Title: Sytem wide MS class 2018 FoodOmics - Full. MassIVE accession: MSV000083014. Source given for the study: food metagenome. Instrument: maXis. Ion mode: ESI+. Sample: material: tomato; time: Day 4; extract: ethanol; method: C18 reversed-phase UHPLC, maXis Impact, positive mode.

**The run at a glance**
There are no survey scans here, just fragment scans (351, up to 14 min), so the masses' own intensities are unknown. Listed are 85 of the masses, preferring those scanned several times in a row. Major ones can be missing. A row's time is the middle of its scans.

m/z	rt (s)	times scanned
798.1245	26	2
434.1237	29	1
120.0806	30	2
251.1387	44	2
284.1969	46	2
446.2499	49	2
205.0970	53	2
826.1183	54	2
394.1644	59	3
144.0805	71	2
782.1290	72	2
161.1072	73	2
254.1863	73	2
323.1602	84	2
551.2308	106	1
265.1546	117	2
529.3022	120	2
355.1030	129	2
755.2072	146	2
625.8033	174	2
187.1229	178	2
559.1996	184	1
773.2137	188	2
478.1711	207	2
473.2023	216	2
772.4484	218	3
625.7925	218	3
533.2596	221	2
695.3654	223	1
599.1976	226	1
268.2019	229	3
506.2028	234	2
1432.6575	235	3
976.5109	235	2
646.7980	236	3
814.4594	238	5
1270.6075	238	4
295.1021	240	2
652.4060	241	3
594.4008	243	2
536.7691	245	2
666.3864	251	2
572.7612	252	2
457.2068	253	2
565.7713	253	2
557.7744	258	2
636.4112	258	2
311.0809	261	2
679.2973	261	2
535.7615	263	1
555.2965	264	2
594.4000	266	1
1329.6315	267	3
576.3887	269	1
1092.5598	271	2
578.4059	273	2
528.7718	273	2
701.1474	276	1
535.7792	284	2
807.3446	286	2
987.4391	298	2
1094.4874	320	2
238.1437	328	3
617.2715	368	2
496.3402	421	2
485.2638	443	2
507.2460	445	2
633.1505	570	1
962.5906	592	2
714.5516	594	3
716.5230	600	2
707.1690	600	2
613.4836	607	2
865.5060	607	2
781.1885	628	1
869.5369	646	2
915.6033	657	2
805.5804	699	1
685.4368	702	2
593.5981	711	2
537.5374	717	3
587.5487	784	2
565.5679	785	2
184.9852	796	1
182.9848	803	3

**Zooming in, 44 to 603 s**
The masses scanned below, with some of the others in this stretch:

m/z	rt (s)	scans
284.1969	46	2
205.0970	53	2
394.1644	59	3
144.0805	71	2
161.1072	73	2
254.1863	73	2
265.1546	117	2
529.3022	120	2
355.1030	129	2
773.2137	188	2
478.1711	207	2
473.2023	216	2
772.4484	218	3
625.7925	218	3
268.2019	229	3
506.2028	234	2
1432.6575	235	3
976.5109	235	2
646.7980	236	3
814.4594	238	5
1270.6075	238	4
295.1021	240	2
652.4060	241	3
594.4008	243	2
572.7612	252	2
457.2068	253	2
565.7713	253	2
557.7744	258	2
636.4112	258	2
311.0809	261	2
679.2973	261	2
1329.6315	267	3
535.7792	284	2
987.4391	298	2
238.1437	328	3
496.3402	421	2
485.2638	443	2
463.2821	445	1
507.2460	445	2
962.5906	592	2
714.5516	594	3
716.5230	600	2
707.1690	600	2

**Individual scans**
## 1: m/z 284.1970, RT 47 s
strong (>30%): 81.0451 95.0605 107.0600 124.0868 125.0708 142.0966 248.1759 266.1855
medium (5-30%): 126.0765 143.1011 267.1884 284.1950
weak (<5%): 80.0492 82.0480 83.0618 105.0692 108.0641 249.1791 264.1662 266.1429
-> Ion C14H26N3O3+, likely [M+H]+ of C14H25N3O3; structure open.
Peak formulas, by exact mass:
  284.1950 = C14H26N3O3+ (precursor)
  266.1855 = C14H24N3O2+ (H2O lost)
  248.1759 = C14H22N3O+ (2 H2O lost)
  142.0966 = C6H12N3O+ (C8H14O2 lost)
  125.0708 = C6H9N2O+ (C8H17NO2 lost)
  124.0868 = C6H10N3+ (C8H16O3 lost)
  107.0600 = C6H7N2+ (C8H19NO3 lost)
  95.0605 = C5H7N2+ (C9H19NO3 lost)
  81.0451 = C4H5N2+
Candidates for C14H25N3O3 [M+H]+, with the chance of each:
  CCCCCC(O)CC(=O)NC(CO)Cc1cnc[nH]1 (in silico): 7%
  CCC(O)CCCCC(=O)NC(CO)Cc1cnc[nH]1 (in silico): 3%
  O=C(CCCCCCCO)NC(CO)Cc1cnc[nH]1 (in silico): 3%
  not listed: 87%

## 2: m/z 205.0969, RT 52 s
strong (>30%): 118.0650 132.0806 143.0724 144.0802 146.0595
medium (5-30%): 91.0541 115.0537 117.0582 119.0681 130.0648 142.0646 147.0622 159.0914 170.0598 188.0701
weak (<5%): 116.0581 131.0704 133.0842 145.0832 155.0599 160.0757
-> Level 2: Tryptophan | C11H12N2O2 | [M+H]+ | C(N)(Cc1c[nH]c2ccccc12)C(=O)O.
Peak formulas, by exact mass:
  188.0701 = C11H10NO2+ (NH3 lost)
  170.0598 = C11H8NO+ (H2O + NH3 lost)
  159.0914 = C10H11N2+ tryptophan immonium
  146.0595 = C9H8NO+ (C2H5NO lost)
  144.0802 = C10H10N+ (CH3NO2 lost)
  143.0724 = C10H9N+•
  142.0646 = C10H8N+ (CH5NO2 lost)
  132.0806 = C9H10N+ (C2H3NO2 lost)
  130.0648 = C9H8N+ indolylmethyl (quinolinium)
  118.0650 = C8H8N+ (C3H5NO2 lost)
  115.0537 = C9H7+ (C2H6N2O2 lost)
  91.0541 = C7H7+ (C4H6N2O2 lost)

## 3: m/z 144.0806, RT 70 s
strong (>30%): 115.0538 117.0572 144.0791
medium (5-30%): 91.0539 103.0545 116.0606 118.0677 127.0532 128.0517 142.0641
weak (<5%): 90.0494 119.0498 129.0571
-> Ion formula C10H10N+; adduct and structure open.
Peak formulas, by exact mass:
  144.0791 = C10H10N+ (precursor)
  127.0532 = C10H7+ (NH3 lost)
  117.0572 = C8H7N+•
  115.0538 = C9H7+ (CH3N lost)
  103.0545 = C8H7+ (C2H3N lost)
  91.0539 = C7H7+ (C3H3N lost)

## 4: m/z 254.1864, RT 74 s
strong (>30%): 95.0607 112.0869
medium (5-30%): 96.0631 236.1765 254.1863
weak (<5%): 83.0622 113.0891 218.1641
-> Ion C13H24N3O2+, likely [M+H]+ of C13H23N3O2; structure open.
Peak formulas, by exact mass:
  254.1863 = C13H24N3O2+ (precursor)
  112.0869 = C5H10N3+ (C8H14O2 lost)
  95.0607 = C5H7N2+ (C8H17NO2 lost)
Candidates for C13H23N3O2 [M+H]+, with the chance of each:
  CCCCCC(O)CC(=O)NCCc1cnc[nH]1 (in silico): 13%
  not listed: 87%

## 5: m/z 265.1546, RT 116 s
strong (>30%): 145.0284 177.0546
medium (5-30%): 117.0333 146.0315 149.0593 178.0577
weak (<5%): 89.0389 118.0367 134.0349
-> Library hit: Feruloylputrescine; C14H20N2O3; [M+H]+; COc1cc(C=CC(=O)NCCCCN)ccc1O. Stereochemistry is not determined.
Peak formulas, by exact mass:
  177.0546 = C10H9O3+ feruloyl acylium
  149.0593 = C9H9O2+ (C5H12N2O lost)
  145.0284 = C9H5O2+
  117.0333 = C8H5O+ (C6H16N2O2 lost)
  89.0389 = C7H5+ (C7H16N2O3 lost)

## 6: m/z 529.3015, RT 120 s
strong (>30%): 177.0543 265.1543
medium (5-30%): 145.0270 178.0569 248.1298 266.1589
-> Appears at about the same time as scan 5, and the two masses fit one molecule, C14H20N2O3, as [M+H]+ there and [2M+H]+ here. That would make the ion C28H41N4O6+.
Peak formulas, by exact mass:
  265.1543 = C14H21N2O3+
  177.0543 = C10H9O3+

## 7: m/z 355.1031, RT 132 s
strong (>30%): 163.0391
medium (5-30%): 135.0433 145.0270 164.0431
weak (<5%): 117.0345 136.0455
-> [M+H]+, C16H18O9, O=C(C=Cc1ccc(O)c(O)c1)OC1CC(O)(C(=O)O)CC(O)C1O, Chlorogenic Acid [level 2] Alternative with the same formula: Cryptochlorogenic acid (O=C(C=Cc1ccc(O)c(O)c1)OC1C(O)CC(O)(C(=O)O)CC1O).
Peak formulas, by exact mass:
  163.0391 = C9H7O3+ (C7H12O6 lost)
  135.0433 = C8H7O2+

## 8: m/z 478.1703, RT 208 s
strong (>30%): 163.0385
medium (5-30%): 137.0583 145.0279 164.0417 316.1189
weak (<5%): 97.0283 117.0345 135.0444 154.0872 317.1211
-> Ion formula C23H28NO10+; adduct and structure open. Class: Organooxygen compounds.
Peak formulas, by exact mass:
  163.0385 = C9H7O3+
  145.0279 = C9H5O2+
  135.0444 = C8H7O2+

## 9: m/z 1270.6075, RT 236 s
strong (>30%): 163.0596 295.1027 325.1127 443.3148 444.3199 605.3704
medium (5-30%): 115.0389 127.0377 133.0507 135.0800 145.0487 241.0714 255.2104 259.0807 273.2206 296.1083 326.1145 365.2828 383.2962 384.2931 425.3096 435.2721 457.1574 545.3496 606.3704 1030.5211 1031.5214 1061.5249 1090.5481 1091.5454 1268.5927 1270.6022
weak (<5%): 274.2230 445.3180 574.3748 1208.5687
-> Ion formula C58H96NO29+; adduct and structure open.
Peak formulas, by exact mass:
  1270.6022 = C58H96NO29+ (precursor)
  1208.5687 = C56H90NO27+ (C2H6O2 lost)
  1091.5454 = C49H87O26+ (C9H9NO3 lost)
  1090.5481 = C45H88NO28+ (C13H8O lost)
  1031.5214 = C47H83O24+
  1030.5211 = C50H80NO21+
  457.1574 = C35H21O+
  443.3148 = C28H43O4+
  435.2721 = C25H39O6+
  425.3096 = C21H45O8+
  365.2828 = C26H37O+
  325.1127 = C12H21O10+
  295.1027 = C11H19O9+
  273.2206 = C19H29O+
  259.0807 = C11H15O7+
  255.2104 = C19H27+
  163.0596 = C6H11O5+
  145.0487 = C6H9O4+
  135.0800 = C9H11O+
  127.0377 = C6H7O3+
  115.0389 = C5H7O3+

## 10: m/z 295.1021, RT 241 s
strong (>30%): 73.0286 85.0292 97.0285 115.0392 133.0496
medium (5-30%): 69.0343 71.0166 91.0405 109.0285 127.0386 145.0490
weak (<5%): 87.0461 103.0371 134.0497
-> Ion formula C11H19O9+; adduct and structure open.
Peak formulas, by exact mass:
  145.0490 = C6H9O4+ (C5H10O5 lost)
  133.0496 = C5H9O4+ (C6H10O5 lost)
  127.0386 = C6H7O3+ (C5H12O6 lost)
  115.0392 = C5H7O3+ (C6H12O6 lost)
  109.0285 = C6H5O2+
  97.0285 = C5H5O2+ (C6H14O7 lost)
  85.0292 = C4H5O2+
  73.0286 = C3H5O2+
  69.0343 = C4H5O+

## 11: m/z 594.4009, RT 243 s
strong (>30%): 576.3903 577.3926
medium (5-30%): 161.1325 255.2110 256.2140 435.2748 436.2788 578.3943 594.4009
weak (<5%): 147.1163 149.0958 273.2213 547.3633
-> Ion C33H56NO8+, likely [M+H]+ of C33H55NO8; structure open.
Peak formulas, by exact mass:
  594.4009 = C33H56NO8+ (precursor)
  576.3903 = C33H54NO7+ (H2O lost)
  435.2748 = C25H39O6+ (C8H17NO2 lost)
  273.2213 = C19H29O+
  255.2110 = C19H27+
  161.1325 = C12H17+
Candidates for C33H55NO8 [M+H]+, with the chance of each:
  CC1CNC2(OC3CC4C5CCC6CC(OC7OC(CO)C(O)C(O)C7O)CCC6(C)C5CCC4(C)C3C2C)C(O)C1 (in silico): 18%
  not listed: 82%

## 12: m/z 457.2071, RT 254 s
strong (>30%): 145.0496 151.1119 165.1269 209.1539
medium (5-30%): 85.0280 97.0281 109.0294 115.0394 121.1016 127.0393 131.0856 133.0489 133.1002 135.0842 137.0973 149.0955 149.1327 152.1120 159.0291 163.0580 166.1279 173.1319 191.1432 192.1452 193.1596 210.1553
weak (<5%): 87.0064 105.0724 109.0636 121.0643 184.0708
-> Ion formula C22H33O10+; adduct and structure open. Class: Fatty Acyls.
Peak formulas, by exact mass:
  209.1539 = C13H21O2+
  191.1432 = C13H19O+
  173.1319 = C13H17+
  165.1269 = C11H17O+
  159.0291 = C6H7O5+
  151.1119 = C10H15O+
  149.1327 = C11H17+
  149.0955 = C10H13O+
  145.0496 = C6H9O4+
  133.1002 = C10H13+
  133.0489 = C5H9O4+
  131.0856 = C10H11+
  127.0393 = C6H7O3+
  121.1016 = C9H13+
  121.0643 = C8H9O+
  115.0394 = C5H7O3+
  97.0281 = C5H5O2+
  85.0280 = C4H5O2+

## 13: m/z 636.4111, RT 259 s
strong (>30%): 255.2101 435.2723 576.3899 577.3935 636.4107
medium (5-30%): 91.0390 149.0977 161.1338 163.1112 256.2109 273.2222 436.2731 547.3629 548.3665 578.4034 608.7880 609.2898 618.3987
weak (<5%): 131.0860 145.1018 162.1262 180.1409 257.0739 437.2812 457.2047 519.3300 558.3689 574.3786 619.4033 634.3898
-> Ion C35H58NO9+, likely [M+H]+ of C35H57NO9; structure open. Class: Steroids and steroid derivatives.
Peak formulas, by exact mass:
  636.4107 = C35H58NO9+ (precursor)
  618.3987 = C35H56NO8+ (H2O lost)
  578.4034 = C33H56NO7+ (C2H2O2 lost)
  576.3899 = C33H54NO7+ (C2H4O2 lost)
  547.3629 = C32H51O7+ (C3H7NO2 lost)
  435.2723 = C25H39O6+
  255.2101 = C19H27+
  163.1112 = C11H15O+
  91.0390 = C3H7O3+
Candidates for C35H57NO9 [M+H]+, with the chance of each:
  CC(=O)OC1CC(C)CNC12OC1CC3C4CCC5CC(OC6OC(CO)C(O)C(O)C6O)CCC5(C)C4CCC3(C)C1C2C (in silico): 19%
  not listed: 81%

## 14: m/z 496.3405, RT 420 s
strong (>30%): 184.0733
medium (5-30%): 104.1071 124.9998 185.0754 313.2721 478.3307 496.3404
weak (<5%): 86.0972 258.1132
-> LPC 16:0, C24H50NO7P, [M+H]+; lysophosphatidylcholine by its class-specific fragments. Branching and the place of the chain on the backbone are not determined.
Peak formulas, by exact mass:
  496.3404 = C24H51NO7P+ (precursor)
  313.2721 = C19H37O3+ (C5H14NO4P lost)
  184.0733 = C5H15NO4P+
  124.9998 = C2H6O4P+
  104.1071 = C5H14NO+

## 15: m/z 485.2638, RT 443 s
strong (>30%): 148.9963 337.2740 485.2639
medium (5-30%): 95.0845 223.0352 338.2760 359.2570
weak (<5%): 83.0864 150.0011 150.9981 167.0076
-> Ion C23H43NaO7P+, likely [M+Na]+ of C23H43O7P; structure open. Another ion of the same compound would help confirm this.
Peak formulas, by exact mass:
  485.2639 = C23H43NaO7P+ (precursor)
  337.2740 = C21H37O3+ (C2H6NaO4P lost)
  167.0076 = C2H9NaO5P+
  148.9963 = C2H7NaO4P+
  95.0845 = C7H11+

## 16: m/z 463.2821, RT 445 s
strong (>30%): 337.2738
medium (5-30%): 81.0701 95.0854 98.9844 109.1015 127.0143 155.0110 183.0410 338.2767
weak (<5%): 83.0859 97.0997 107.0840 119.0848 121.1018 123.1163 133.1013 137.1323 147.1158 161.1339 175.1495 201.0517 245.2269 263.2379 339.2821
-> Appears at about the same time as scan 15, and together they fit one molecule, C23H43O7P, as [M+Na]+ there and [M+H]+ here. [M+H]+ of C23H43O7P; a weak lead is CCCCCC=CCC=CCCCCCCCC(=O)OCC(O)COP(=O)(O)OCC or something close to it.
Peak formulas, by exact mass:
  337.2738 = C21H37O3+ (C2H7O4P lost)
  201.0517 = C5H14O6P+
  183.0410 = C5H12O5P+
  155.0110 = C3H8O5P+
  133.1013 = C10H13+
  127.0143 = C2H8O4P+
  123.1163 = C9H15+
  109.1015 = C8H13+
  98.9844 = H4O4P+
  95.0854 = C7H11+
  81.0701 = C6H9+
Candidates for C23H43O7P [M+H]+, with the chance of each:
  CCCCCC=CCC=CCCCCCCCC(=O)OCC(O)COP(=O)(O)OCC: 41%
  CCCCCC=CCC=CCCCCCCCC(=O)OC(CO)COP(=O)(O)OCC (in silico): 5%
  not listed: 54%

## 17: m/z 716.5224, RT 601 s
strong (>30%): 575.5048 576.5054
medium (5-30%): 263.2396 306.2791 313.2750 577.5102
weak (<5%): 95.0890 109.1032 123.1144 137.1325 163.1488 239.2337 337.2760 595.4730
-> PE 34:2, C39H74NO8P, [M+H]+; phosphatidylethanolamine by its class-specific fragments. Sum composition; the individual chains are not resolved.
Peak formulas, by exact mass:
  306.2791 = C20H36NO+
  163.1488 = C12H19+

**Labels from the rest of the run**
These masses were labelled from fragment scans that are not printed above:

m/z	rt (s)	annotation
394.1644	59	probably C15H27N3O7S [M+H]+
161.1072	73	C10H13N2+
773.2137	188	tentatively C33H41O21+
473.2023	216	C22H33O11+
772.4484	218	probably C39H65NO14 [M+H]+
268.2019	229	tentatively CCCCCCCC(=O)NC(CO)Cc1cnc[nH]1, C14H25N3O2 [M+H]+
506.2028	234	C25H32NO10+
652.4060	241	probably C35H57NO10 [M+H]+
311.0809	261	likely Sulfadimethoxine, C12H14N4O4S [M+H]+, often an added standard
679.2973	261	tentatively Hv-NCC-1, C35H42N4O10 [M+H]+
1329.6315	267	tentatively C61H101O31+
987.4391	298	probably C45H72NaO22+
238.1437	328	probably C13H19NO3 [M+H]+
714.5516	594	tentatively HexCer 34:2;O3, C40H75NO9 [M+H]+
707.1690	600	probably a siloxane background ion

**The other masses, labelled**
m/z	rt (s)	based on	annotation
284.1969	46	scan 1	probably C14H25N3O3 [M+H]+
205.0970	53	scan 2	putatively Tryptophan, C11H12N2O2 [M+H]+
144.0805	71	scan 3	C10H10N+
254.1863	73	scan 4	probably C13H23N3O2 [M+H]+
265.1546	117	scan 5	putatively Feruloylputrescine, C14H20N2O3 [M+H]+
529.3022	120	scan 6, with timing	probably [2M+H]+ of the molecule that gives 265.1546 (putatively Feruloylputrescine)
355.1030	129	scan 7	putatively Chlorogenic Acid or an isomer, C16H18O9 [M+H]+
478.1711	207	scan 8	C23H28NO10+
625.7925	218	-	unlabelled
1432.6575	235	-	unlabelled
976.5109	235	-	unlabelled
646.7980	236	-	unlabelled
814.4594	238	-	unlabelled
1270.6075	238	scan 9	C58H96NO29+
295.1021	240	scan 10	C11H19O9+
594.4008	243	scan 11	probably C33H55NO8 [M+H]+
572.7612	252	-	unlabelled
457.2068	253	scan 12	C22H33O10+
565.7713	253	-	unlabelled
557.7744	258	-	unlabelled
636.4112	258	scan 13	probably C35H57NO9 [M+H]+
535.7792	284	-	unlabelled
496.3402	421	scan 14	LPC 16:0, C24H50NO7P [M+H]+
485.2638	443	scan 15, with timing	probably [M+Na]+ of the molecule that gives 463.2821 (tentatively CCCCCC=CCC=CCCCCCCCC(=O)OCC(O)COP(=O)(O)OCC or an isomer)
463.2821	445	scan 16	tentatively CCCCCC=CCC=CCCCCCCCC(=O)OCC(O)COP(=O)(O)OCC or an isomer, C23H43O7P [M+H]+
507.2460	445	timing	probably [M+2Na-H]+ of the molecule that gives 463.2821 (tentatively CCCCCC=CCC=CCCCCCCCC(=O)OCC(O)COP(=O)(O)OCC or an isomer)
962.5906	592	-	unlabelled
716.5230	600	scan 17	PE 34:2, C39H74NO8P [M+H]+

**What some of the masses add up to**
- At 117 s, 2 masses probably come from one molecule, putatively Feruloylputrescine (C14H20N2O3): 265.1546 [M+H]+ and 529.3022 [2M+H]+.
- At 445 s, 3 masses probably come from one molecule, tentatively CCCCCC=CCC=CCCCCCCCC(=O)OCC(O)COP(=O)(O)OCC or an isomer (C23H43O7P): 463.2821 [M+H]+, 485.2638 [M+Na]+ and 507.2460 [M+2Na-H]+.